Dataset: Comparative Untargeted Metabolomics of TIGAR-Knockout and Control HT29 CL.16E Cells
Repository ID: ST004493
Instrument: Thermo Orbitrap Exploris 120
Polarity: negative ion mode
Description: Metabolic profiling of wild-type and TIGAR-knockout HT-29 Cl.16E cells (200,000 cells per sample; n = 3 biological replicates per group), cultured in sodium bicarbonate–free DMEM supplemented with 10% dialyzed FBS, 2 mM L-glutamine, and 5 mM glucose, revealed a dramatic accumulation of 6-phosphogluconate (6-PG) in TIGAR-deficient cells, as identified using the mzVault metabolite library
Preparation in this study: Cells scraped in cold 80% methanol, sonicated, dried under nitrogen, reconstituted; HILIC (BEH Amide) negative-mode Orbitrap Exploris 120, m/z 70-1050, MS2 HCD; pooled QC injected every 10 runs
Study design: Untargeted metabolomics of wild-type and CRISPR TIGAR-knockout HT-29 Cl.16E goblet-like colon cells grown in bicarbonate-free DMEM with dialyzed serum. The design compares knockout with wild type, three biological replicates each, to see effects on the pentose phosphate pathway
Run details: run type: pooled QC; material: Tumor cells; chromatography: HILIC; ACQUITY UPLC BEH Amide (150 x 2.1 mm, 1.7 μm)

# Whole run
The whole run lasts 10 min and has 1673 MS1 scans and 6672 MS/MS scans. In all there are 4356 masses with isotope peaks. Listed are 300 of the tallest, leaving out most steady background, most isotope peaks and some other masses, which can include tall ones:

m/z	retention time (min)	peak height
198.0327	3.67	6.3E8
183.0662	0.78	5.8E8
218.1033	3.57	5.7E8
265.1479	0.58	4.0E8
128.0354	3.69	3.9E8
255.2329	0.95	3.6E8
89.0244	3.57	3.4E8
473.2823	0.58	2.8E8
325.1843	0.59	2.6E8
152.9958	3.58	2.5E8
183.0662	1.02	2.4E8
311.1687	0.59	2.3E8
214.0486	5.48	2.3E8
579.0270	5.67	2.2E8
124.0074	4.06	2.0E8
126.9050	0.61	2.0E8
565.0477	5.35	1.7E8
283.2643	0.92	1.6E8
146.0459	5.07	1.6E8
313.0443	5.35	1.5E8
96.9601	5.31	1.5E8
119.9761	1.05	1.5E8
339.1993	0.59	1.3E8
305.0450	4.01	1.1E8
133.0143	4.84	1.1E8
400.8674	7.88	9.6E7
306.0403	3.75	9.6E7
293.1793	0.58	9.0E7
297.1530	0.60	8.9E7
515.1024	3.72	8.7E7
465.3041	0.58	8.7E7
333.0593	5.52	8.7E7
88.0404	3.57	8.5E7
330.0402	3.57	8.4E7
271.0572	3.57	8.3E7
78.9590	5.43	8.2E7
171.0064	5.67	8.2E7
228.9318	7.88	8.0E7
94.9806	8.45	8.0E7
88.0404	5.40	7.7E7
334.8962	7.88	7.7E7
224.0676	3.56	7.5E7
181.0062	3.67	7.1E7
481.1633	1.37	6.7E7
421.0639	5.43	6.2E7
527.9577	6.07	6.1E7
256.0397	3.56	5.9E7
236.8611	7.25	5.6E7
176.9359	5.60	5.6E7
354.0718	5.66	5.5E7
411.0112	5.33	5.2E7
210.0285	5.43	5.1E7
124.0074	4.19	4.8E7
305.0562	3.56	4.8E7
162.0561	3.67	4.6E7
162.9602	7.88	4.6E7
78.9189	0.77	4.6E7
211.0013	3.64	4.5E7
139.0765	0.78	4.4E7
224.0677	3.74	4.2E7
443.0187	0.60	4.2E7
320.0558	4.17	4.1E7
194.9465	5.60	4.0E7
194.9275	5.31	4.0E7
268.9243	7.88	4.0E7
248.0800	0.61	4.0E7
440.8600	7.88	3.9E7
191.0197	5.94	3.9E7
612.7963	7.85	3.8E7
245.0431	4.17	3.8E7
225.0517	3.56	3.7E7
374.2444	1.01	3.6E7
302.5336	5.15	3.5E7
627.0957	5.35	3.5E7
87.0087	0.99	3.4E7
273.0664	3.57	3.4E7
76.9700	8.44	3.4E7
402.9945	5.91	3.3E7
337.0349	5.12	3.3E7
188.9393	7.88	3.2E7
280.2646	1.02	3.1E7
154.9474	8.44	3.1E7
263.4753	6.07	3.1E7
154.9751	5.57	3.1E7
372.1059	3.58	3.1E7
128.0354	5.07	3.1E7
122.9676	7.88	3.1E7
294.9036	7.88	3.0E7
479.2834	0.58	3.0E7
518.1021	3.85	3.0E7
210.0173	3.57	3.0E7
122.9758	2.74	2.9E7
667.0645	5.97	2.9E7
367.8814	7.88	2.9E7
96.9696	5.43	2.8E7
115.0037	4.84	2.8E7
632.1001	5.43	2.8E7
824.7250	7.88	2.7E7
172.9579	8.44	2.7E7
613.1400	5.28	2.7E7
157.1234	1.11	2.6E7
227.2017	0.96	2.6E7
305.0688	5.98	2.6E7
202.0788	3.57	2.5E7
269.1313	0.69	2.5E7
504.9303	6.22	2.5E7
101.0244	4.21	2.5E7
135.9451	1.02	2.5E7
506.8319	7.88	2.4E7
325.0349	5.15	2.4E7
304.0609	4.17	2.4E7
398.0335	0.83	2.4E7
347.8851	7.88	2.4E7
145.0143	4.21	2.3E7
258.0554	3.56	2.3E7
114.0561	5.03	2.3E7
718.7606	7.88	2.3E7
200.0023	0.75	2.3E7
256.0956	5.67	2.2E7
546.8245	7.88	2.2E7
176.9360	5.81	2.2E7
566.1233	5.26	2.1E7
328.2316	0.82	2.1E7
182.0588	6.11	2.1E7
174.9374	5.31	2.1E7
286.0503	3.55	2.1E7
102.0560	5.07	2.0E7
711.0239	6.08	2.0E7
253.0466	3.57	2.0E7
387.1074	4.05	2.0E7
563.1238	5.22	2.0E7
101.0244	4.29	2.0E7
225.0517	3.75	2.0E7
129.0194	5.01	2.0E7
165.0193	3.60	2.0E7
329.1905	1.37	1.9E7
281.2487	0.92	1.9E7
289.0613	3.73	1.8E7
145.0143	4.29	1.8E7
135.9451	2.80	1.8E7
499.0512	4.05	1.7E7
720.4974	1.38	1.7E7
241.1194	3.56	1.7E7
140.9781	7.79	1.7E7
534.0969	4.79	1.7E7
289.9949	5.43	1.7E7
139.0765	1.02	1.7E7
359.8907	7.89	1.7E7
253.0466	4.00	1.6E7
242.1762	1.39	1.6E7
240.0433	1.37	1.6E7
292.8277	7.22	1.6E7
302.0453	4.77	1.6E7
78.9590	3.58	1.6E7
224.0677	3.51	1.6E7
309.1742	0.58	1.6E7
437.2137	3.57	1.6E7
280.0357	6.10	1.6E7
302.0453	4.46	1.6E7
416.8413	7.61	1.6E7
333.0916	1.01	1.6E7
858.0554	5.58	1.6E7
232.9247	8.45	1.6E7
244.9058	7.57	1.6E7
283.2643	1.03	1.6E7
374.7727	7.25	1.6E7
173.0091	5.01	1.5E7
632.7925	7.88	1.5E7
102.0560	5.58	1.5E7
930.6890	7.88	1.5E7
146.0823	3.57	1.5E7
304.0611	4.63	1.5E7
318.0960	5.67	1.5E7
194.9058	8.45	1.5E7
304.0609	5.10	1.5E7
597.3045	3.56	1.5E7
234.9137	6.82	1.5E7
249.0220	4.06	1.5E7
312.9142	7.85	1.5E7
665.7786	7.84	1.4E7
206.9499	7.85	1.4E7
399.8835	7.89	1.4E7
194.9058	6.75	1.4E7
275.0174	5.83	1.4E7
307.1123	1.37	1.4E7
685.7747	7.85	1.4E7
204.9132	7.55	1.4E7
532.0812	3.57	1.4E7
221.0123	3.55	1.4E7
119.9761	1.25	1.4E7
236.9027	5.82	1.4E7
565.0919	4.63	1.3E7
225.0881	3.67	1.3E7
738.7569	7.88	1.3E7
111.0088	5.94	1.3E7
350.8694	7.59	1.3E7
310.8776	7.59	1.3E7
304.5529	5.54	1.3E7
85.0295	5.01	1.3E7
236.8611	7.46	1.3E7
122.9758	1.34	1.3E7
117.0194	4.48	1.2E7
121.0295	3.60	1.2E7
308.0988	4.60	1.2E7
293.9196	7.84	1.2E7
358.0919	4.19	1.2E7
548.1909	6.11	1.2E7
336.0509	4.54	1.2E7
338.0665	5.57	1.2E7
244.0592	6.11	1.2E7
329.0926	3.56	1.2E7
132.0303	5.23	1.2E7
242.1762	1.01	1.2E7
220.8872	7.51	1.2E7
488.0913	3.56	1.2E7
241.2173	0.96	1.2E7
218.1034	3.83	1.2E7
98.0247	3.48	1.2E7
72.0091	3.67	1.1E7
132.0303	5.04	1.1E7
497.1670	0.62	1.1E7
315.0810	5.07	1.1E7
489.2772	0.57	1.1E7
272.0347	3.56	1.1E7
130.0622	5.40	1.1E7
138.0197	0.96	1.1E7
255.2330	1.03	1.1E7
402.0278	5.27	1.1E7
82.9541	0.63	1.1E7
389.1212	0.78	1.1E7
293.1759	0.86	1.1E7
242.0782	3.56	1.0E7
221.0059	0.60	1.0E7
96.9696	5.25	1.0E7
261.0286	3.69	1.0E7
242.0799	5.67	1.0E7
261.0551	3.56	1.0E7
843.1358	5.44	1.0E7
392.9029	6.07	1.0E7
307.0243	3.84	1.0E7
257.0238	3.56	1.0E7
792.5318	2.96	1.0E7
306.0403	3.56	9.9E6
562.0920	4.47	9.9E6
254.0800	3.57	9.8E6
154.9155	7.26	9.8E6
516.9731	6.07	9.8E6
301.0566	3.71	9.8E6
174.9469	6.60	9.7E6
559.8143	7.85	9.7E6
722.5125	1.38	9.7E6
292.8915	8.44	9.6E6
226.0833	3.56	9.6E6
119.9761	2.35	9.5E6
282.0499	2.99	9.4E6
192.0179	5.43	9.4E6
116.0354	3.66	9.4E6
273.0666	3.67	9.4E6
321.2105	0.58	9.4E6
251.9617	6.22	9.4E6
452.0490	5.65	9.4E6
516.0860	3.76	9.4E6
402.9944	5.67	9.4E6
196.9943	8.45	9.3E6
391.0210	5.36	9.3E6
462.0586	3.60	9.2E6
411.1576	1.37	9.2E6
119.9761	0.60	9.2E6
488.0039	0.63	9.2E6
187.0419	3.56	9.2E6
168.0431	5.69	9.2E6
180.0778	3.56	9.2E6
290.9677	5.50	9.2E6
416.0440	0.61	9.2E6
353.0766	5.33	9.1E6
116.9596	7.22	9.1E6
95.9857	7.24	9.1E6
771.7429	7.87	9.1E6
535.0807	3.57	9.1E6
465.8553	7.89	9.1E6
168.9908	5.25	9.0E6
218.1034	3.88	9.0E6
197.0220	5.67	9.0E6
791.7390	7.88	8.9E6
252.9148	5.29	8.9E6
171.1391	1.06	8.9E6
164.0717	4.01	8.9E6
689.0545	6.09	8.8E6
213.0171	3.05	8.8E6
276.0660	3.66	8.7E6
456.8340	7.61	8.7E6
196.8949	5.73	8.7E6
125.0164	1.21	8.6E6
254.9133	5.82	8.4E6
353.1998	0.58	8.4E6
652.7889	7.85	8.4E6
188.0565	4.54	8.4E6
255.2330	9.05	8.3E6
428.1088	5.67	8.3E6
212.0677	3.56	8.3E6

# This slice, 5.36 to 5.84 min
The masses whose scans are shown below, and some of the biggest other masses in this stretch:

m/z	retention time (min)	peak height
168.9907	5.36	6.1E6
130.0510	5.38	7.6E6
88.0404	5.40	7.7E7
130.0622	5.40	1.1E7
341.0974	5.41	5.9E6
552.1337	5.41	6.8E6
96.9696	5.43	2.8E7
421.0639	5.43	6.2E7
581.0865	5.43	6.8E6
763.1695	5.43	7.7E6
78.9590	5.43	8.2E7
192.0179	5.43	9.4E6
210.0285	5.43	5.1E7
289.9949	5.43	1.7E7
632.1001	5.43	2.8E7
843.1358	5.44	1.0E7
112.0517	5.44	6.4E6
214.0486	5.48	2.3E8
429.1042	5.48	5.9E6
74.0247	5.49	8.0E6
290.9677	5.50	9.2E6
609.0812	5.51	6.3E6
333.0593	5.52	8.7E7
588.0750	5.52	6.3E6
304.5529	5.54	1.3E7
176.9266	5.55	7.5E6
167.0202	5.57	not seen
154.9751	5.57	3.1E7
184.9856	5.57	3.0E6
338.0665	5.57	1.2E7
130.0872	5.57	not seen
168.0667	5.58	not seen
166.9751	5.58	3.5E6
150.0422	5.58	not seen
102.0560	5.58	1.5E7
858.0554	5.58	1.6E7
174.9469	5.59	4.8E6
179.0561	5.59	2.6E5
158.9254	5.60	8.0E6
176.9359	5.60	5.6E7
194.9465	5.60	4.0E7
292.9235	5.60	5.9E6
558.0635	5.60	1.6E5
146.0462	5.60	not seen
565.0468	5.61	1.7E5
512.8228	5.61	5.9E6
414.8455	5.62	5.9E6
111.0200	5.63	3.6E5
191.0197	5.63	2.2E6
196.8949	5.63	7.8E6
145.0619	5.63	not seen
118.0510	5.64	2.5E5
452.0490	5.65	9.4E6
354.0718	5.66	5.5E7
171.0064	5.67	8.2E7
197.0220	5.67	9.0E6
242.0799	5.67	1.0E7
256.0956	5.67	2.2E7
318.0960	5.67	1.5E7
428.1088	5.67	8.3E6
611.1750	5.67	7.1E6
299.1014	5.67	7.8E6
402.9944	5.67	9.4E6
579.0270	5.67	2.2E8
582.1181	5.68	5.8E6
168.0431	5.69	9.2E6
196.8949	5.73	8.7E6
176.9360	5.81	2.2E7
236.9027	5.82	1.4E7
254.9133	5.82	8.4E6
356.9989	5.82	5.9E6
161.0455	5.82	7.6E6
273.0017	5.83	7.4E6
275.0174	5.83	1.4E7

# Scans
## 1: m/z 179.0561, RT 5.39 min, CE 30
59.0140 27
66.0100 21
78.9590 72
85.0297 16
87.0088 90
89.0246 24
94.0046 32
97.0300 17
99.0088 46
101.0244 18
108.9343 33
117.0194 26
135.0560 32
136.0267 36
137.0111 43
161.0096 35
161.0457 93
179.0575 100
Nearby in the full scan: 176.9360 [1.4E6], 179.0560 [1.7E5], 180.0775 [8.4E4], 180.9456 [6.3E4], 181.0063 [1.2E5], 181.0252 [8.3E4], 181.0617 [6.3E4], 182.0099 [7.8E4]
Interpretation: Ion formula C6H11O6-; adduct and structure open. Confidence 1.00.
Ranked candidates for C6H12O6 [M-H]-: 6-(hydroxymethyl)oxane-3,3,4,5-tetrol, OCC1OCC(O)(O)C(O)C1O: 0.06 | myo-Inositol, OC1C(O)C(O)C(O)C(O)C1O: 0.06 | something else: 0.88
Peak assignments: 179.0575 C6H11O6- (precursor) | 161.0457 C6H9O5- loss of H2O | 117.0194 C4H5O4- loss of C2H6O2 | 101.0244 C4H5O3- loss of C2H6O3 | 99.0088 C4H3O3- | 97.0300 C5H5O2- | 89.0246 C3H5O3- loss of C3H6O3 | 87.0088 C3H3O3- loss of C3H8O3 | 85.0297 C4H5O2- loss of C2H6O4 | 59.0140 C2H3O2-

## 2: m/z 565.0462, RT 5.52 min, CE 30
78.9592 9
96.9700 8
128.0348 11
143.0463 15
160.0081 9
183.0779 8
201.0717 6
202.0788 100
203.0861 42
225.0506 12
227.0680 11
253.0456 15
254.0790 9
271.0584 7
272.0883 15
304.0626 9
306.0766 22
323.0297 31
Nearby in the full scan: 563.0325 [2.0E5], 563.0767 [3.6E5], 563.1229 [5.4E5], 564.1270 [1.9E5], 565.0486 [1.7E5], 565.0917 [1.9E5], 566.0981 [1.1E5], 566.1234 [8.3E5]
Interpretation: Likely formula C15H24N2O17P2 ([M-H]-, ion C15H23N2O17P2-). Confidence 1.00.
Ranked candidates for C15H24N2O17P2 [M-H]-: Uridine diphosphate glucose, O=c1nc(O)ccn1C1OC(COP(=O)(O)OP(=O)(O)OC2OC(CO)C(O)C(O)C2O)C(O)C1O: 0.10 | O=CC(O)C(O)C(O)C(CO)OP(=O)(OCC1OC(n2ccc(=O)[nH]c2=O)C(O)C1O)OP(=O)(O)O: 0.04 | O=c1ccn(C2OC(COP(=O)(O)OP(=O)(O)OC3OC(C(O)CO)C(O)C3O)C(O)C2O)c(=O)[nH]1: 0.04 | something else: 0.82
Peak assignments: 323.0297 C7H17O10P2- | 306.0766 C14H15N2O4P-• | 271.0584 C8H16O8P- | 254.0790 C8H17NO6P- | 253.0456 C10H9N2O6- | 183.0779 C8H11N2O3- | 143.0463 C5H7N2O3- | 128.0348 C5H6NO3- | 96.9700 H2O4P- | 78.9592 O3P-

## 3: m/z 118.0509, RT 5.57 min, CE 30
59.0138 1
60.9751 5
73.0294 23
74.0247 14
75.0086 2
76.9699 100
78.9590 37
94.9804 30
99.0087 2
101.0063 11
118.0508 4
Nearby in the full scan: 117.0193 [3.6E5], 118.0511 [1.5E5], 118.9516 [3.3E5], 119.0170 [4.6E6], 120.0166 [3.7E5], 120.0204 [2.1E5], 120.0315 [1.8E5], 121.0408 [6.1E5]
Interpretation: Best ion formula, uncertain: C4H8NO3-. Some main peaks are unassigned, so the spectrum may be mixed.

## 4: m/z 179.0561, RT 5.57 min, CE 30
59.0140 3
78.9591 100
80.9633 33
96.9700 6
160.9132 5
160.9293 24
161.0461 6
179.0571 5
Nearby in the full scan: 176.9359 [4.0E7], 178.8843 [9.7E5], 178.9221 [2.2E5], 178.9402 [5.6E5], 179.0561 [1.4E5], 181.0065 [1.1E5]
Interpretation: Best ion formula, uncertain: C6H11O6-. Some main peaks are unassigned, so the spectrum may be mixed. The spectrum may be mixed.

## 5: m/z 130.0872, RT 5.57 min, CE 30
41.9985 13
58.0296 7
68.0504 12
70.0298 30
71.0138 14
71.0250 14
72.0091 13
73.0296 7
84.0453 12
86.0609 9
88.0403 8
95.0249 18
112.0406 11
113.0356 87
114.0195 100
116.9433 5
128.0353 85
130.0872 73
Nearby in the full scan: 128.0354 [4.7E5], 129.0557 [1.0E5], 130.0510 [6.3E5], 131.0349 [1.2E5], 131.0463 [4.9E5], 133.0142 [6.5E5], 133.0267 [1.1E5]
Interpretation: Ion formula C6H12NO2-; adduct and structure open.

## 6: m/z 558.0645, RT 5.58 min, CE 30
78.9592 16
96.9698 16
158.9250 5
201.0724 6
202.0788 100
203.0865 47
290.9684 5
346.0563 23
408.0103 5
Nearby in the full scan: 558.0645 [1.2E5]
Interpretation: Best ion formula, uncertain: C15H22N5O14P2-. Confidence 0.66.
Ranked candidates for C15H23N5O14P2 [M-H]-: Adenosine 5'-diphosphoribose, Nc1ncnc2c1ncn2C1OC(COP(=O)(O)OP(=O)(O)OCC2OC(O)C(O)C2O)C(O)C1O: 0.29 | 1-(5-phospho-ribosyl)-5'-AMP, N=c1c2ncn(C3OC(COP(=O)(O)O)C(O)C3O)c2ncn1C1OC(COP(=O)(O)O)C(O)C1O: 0.04 | something else: 0.67
Peak assignments: 346.0563 C10H13N5O7P- | 96.9698 H2O4P- | 78.9592 O3P-

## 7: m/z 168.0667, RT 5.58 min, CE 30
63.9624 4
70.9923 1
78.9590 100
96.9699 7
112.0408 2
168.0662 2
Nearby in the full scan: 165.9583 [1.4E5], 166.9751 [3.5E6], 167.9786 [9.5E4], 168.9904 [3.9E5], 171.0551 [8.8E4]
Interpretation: Reads as inorganic or metal-containing ion. Confidence 0.80.

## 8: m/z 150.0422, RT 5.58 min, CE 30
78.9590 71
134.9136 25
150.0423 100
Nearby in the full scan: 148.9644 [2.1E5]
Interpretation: Best ion formula, uncertain: C5H4N5O-. This scan alone may not settle the call.

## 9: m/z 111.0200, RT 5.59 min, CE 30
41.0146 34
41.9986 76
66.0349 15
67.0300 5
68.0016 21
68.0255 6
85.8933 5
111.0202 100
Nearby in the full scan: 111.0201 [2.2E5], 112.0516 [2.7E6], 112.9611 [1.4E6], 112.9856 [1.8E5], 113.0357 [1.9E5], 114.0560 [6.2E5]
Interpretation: Ion formula C4H3N2O2-; adduct and structure open. Confidence 1.00.
Peak assignments: 111.0202 C4H3N2O2- (precursor) | 68.0016 C2N2O-• | 67.0300 C3H3N2- loss of CO2 | 41.9986 CNO- loss of C3H3NO

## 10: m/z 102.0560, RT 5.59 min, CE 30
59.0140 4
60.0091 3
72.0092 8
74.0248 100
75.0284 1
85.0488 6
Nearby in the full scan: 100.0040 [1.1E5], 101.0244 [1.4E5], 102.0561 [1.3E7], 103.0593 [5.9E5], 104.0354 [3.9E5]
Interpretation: Ion formula C4H8NO2-; adduct and structure open. This scan alone may not settle the call. Confidence 0.98.
Peak assignments: 74.0248 C2H4NO2- loss of C2H4 | 72.0092 C2H2NO2- loss of C2H6

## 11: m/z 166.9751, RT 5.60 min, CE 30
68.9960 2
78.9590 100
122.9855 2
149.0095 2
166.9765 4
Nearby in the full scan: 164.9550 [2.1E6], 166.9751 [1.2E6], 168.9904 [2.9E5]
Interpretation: Likely formula C3H5O6P ([M-H]-, ion C3H4O6P-). Confidence 0.96.
Ranked candidates for C3H5O6P [M-H]-: Phosphoenolpyruvate, C=C(OP(=O)(O)O)C(=O)O: 0.16 | Phosphonopyruvate, O=C(O)C(=O)CP(=O)(O)O: 0.04 | phosphono 2-hydroxyprop-2-enoate, C=C(O)C(=O)OP(=O)(O)O: 0.03 | 3-phosphonooxyprop-2-enoic acid, O=C(O)C=COP(=O)(O)O: 0.03 | something else: 0.74
Peak assignments: 166.9765 C3H4O6P- (precursor) | 78.9590 O3P- loss of C3H4O3

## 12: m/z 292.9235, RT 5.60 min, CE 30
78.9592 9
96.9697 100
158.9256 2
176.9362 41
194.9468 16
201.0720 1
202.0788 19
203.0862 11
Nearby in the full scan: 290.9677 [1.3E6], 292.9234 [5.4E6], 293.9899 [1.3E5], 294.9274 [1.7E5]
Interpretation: Reads as inorganic or metal-containing ion. Confidence 0.80.

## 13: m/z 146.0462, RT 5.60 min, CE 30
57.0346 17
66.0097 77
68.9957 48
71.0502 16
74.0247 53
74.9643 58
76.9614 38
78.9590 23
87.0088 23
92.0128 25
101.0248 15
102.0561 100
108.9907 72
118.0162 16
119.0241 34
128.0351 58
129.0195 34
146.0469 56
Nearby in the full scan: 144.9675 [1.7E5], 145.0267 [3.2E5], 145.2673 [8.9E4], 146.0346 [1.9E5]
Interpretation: Ion formula C5H8NO4-; adduct and structure open.

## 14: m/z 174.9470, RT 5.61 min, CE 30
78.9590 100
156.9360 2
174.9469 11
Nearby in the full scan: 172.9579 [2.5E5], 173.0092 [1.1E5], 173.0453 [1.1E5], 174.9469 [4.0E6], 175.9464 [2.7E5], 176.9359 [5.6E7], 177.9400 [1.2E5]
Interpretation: Reads as inorganic or metal-containing ion. Confidence 0.80.

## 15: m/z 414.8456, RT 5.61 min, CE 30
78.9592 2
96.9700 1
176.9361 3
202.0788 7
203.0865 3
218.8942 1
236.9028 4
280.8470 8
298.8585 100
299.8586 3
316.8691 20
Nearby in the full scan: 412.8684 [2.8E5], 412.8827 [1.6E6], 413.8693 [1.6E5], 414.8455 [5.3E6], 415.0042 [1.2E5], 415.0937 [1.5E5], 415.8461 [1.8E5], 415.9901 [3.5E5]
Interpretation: Reads as inorganic or metal-containing ion. Confidence 0.80.

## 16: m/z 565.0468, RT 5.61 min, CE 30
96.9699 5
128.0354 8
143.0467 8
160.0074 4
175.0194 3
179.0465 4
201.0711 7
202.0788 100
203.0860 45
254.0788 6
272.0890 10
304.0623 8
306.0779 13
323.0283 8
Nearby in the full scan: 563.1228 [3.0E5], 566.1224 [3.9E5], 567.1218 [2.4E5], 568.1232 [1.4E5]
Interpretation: Likely formula C15H24N2O17P2 ([M-H]-, ion C15H23N2O17P2-). Confidence 0.72. Class: Pyrimidine nucleotides.
Peak assignments: 323.0283 C9H12N2O9P- | 306.0779 C14H15N2O4P-• | 143.0467 C5H7N2O3- | 128.0354 C5H6NO3- | 96.9699 H2O4P-

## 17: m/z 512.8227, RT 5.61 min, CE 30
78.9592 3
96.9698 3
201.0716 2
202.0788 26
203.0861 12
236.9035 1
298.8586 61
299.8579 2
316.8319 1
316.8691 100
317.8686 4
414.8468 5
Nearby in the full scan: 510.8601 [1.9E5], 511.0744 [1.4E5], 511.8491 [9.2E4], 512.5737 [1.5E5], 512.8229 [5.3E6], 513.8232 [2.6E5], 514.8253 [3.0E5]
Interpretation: Reads as inorganic or metal-containing ion. Confidence 0.80.

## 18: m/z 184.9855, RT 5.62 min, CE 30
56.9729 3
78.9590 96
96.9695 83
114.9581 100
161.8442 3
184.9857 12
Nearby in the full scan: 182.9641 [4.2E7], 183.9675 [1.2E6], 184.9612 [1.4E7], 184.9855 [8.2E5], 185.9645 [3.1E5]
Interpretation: Ion formula C3H6O7P-; adduct and structure open. Confidence 0.98. The spectrum may be mixed.
Peak assignments: 184.9857 C3H6O7P- (precursor) | 96.9695 H2O4P- loss of C3H4O3 | 78.9590 O3P-

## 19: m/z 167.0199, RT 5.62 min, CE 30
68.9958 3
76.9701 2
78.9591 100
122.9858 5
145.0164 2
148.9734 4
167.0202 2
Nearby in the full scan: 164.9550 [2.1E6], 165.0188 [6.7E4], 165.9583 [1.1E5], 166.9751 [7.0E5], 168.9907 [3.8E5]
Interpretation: Reads as inorganic or metal-containing ion. Confidence 0.80.

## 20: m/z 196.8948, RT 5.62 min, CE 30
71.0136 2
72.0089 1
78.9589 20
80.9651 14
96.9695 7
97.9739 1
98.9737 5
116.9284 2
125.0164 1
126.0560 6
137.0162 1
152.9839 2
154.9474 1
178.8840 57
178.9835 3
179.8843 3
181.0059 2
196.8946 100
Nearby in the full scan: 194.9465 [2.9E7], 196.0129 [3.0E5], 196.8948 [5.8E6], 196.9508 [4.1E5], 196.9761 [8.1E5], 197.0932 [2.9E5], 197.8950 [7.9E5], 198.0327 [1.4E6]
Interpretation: Reads as inorganic or metal-containing ion. Confidence 0.80.

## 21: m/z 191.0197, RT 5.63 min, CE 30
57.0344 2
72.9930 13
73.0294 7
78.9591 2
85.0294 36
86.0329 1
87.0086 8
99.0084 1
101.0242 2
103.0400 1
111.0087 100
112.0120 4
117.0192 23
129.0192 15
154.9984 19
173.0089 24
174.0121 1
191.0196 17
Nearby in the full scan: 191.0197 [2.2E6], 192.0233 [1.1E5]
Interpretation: Likely Citric acid, O=C(O)CC(O)(CC(=O)O)C(=O)O (C6H8O7, [M-H]-). Confidence 0.75. Class: Carboxylic acids and derivatives.
Ranked candidates for C6H8O7 [M-H]-: Citric acid, O=C(O)CC(O)(CC(=O)O)C(=O)O: 0.75 | something else: 0.25
Peak assignments: 191.0196 C6H7O7- (precursor) | 173.0089 C6H5O6- loss of H2O | 129.0192 C5H5O4- loss of CH2O3 | 117.0192 C4H5O4- loss of C2H2O3 | 111.0087 C5H3O3- loss of CH4O4 | 87.0086 C3H3O3- | 85.0294 C4H5O2- | 73.0294 C3H5O2- | 72.9930 C2HO3-

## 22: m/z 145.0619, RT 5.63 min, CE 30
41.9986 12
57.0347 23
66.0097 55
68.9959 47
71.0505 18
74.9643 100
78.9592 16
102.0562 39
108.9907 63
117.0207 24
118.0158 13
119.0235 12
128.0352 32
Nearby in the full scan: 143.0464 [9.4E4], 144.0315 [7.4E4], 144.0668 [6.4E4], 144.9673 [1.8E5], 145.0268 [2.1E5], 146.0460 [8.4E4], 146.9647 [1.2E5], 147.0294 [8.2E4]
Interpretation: Likely formula C5H10N2O3 ([M-H]-, ion C5H9N2O3-).

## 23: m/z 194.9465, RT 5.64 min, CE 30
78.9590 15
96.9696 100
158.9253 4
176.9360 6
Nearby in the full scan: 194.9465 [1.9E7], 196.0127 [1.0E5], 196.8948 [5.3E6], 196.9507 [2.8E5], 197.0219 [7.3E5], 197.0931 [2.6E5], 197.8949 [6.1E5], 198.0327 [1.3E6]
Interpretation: Reads as inorganic or metal-containing ion. Confidence 0.80.

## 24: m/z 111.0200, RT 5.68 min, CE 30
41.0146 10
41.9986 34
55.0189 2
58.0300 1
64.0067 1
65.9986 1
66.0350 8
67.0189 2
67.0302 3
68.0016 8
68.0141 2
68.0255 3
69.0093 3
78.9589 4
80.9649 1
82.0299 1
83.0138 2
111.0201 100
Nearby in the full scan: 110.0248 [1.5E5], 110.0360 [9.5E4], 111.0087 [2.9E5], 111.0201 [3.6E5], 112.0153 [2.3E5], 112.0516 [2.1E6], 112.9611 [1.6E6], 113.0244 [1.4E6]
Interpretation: Ion formula C4H3N2O2-; adduct and structure open. Confidence 1.00.
Peak assignments: 111.0201 C4H3N2O2- (precursor) | 69.0093 C2HN2O- loss of C2H2O | 68.0141 C3H2NO- loss of HNCO | 68.0016 C2N2O-• | 67.0302 C3H3N2- loss of CO2 | 55.0189 C3H3O- loss of CN2O | 41.9986 CNO- loss of C3H3NO

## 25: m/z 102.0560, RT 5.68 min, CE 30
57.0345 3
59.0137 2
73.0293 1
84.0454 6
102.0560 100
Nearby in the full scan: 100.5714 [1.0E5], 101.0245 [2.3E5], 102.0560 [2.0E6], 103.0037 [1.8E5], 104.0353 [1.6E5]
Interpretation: Likely formula C4H9NO2 ([M-H]-, ion C4H8NO2-). Confidence 0.97.
Ranked candidates for C4H9NO2 [M-H]-: gamma-Aminobutyric acid, NCCCC(=O)O: 0.14 | something else: 0.86
Peak assignments: 102.0560 C4H8NO2- (precursor) | 84.0454 C4H6NO- loss of H2O | 73.0293 C3H5O2- loss of CH3N | 59.0137 C2H3O2- loss of C2H5N | 57.0345 C3H5O- loss of CH3NO

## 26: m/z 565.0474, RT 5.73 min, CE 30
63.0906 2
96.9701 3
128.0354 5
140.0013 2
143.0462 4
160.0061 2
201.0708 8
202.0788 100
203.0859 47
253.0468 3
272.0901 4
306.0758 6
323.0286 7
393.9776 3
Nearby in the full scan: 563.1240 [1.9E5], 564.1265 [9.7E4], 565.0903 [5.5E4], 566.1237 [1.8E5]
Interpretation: Likely formula C15H24N2O17P2 ([M-H]-, ion C15H23N2O17P2-). Confidence 0.74.
Peak assignments: 323.0286 C9H12N2O9P- | 306.0758 C11H17NO7P- | 272.0901 C8H19NO7P- | 128.0354 C5H6NO3-

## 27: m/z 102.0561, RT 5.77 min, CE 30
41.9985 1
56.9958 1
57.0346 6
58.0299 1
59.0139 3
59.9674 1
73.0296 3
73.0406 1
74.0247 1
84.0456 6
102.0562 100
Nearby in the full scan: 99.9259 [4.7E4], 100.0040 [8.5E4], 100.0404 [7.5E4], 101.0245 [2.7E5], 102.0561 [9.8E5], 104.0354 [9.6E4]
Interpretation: Ion formula C4H8NO2-; adduct and structure open. Confidence 1.00.
Peak assignments: 102.0562 C4H8NO2- (precursor) | 84.0456 C4H6NO- loss of H2O | 74.0247 C2H4NO2- loss of C2H4 | 73.0296 C3H5O2- loss of CH3N | 59.0139 C2H3O2- loss of C2H5N | 58.0299 C2H4NO- loss of C2H4O | 57.0346 C3H5O- loss of CH3NO | 41.9985 CNO- loss of C3H8O

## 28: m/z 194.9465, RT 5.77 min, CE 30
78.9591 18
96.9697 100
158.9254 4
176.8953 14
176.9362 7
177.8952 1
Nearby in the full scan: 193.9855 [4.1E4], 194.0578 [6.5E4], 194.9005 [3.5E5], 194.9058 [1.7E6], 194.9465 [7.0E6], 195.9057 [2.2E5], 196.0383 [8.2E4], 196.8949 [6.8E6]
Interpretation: Reads as inorganic or metal-containing ion. Confidence 0.80.

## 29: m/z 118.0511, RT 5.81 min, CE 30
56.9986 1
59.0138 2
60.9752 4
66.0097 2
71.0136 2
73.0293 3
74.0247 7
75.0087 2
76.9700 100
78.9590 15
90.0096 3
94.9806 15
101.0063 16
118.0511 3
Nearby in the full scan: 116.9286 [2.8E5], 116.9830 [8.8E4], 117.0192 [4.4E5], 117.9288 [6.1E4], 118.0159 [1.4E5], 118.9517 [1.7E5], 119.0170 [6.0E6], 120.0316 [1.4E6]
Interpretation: Best ion formula, uncertain: C4H8NO3-. Some main peaks are unassigned, so the spectrum may be mixed.

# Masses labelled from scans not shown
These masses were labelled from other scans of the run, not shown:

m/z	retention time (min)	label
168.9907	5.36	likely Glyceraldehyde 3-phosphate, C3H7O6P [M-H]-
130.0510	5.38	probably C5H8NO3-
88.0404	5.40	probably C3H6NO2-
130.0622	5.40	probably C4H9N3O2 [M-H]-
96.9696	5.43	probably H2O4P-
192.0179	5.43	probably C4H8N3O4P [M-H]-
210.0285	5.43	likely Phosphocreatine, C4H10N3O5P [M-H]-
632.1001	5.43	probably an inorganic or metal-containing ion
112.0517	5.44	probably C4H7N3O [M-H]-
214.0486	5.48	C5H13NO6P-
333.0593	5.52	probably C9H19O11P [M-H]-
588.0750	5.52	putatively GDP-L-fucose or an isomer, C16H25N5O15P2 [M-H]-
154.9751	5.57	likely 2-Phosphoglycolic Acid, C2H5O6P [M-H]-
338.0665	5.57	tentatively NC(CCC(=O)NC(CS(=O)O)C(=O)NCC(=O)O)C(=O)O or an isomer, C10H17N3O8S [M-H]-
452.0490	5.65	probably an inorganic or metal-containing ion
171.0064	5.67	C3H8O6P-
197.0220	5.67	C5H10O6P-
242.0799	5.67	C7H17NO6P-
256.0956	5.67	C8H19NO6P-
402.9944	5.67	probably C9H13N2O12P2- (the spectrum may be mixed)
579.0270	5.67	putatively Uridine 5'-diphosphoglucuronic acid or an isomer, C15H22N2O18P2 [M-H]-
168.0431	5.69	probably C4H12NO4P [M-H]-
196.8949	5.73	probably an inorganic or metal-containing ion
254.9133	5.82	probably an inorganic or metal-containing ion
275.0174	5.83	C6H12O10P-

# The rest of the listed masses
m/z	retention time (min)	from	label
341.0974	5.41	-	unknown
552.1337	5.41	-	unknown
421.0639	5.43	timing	probably [2M-H]- of the molecule that gives 210.0285 (likely Phosphocreatine)
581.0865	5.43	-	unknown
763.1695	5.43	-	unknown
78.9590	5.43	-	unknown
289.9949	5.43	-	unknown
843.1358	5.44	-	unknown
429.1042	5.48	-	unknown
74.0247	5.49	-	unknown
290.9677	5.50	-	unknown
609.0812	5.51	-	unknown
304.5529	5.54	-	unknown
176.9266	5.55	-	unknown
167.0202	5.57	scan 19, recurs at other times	probably an inorganic or metal-containing ion (not in the survey scan, so doubtful) (perhaps background, or a peak's tail)
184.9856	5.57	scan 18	C3H6O7P- (the spectrum may be mixed)
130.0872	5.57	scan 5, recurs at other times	probably C6H12NO2- (not in the survey scan, so doubtful) (perhaps background, or a peak's tail)
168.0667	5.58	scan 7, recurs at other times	probably an inorganic or metal-containing ion (not in the survey scan, so doubtful) (perhaps background, or a peak's tail)
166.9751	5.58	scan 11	probably C3H5O6P [M-H]-
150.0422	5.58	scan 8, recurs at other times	tentatively C5H4N5O- (not in the survey scan, so doubtful) (perhaps background, or a peak's tail)
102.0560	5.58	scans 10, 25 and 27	probably C4H9NO2 [M-H]-
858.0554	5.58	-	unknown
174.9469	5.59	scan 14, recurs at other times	probably an inorganic or metal-containing ion (perhaps background, or a peak's tail)
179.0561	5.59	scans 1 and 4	C6H11O6-
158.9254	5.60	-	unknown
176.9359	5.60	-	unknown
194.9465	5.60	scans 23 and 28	probably an inorganic or metal-containing ion
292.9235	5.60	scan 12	probably an inorganic or metal-containing ion
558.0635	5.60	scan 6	tentatively C15H22N5O14P2-
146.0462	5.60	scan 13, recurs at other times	probably C5H8NO4- (not in the survey scan, so doubtful) (perhaps background, or a peak's tail)
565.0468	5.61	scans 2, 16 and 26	probably C15H24N2O17P2 [M-H]-
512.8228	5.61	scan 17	probably an inorganic or metal-containing ion
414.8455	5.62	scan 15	probably an inorganic or metal-containing ion
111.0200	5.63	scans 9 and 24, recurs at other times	C4H3N2O2- (perhaps background, or a peak's tail)
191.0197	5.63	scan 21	likely Citric acid, C6H8O7 [M-H]-
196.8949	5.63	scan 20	probably an inorganic or metal-containing ion
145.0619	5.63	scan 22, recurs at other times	probably C5H10N2O3 [M-H]- (not in the survey scan, so doubtful) (perhaps background, or a peak's tail)
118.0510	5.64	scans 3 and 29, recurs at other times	tentatively C4H8NO3- (the spectrum may be mixed) (perhaps background, or a peak's tail)
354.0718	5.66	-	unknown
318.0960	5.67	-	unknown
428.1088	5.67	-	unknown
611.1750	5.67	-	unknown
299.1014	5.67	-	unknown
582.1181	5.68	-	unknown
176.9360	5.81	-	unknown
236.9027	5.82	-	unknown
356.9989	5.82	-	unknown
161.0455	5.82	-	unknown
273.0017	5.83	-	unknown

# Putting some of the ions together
- At 5.43 min, 2 masses probably come from one molecule, likely Phosphocreatine (C4H10N3O5P): 210.0285 [M-H]- and 421.0639 [2M-H]-.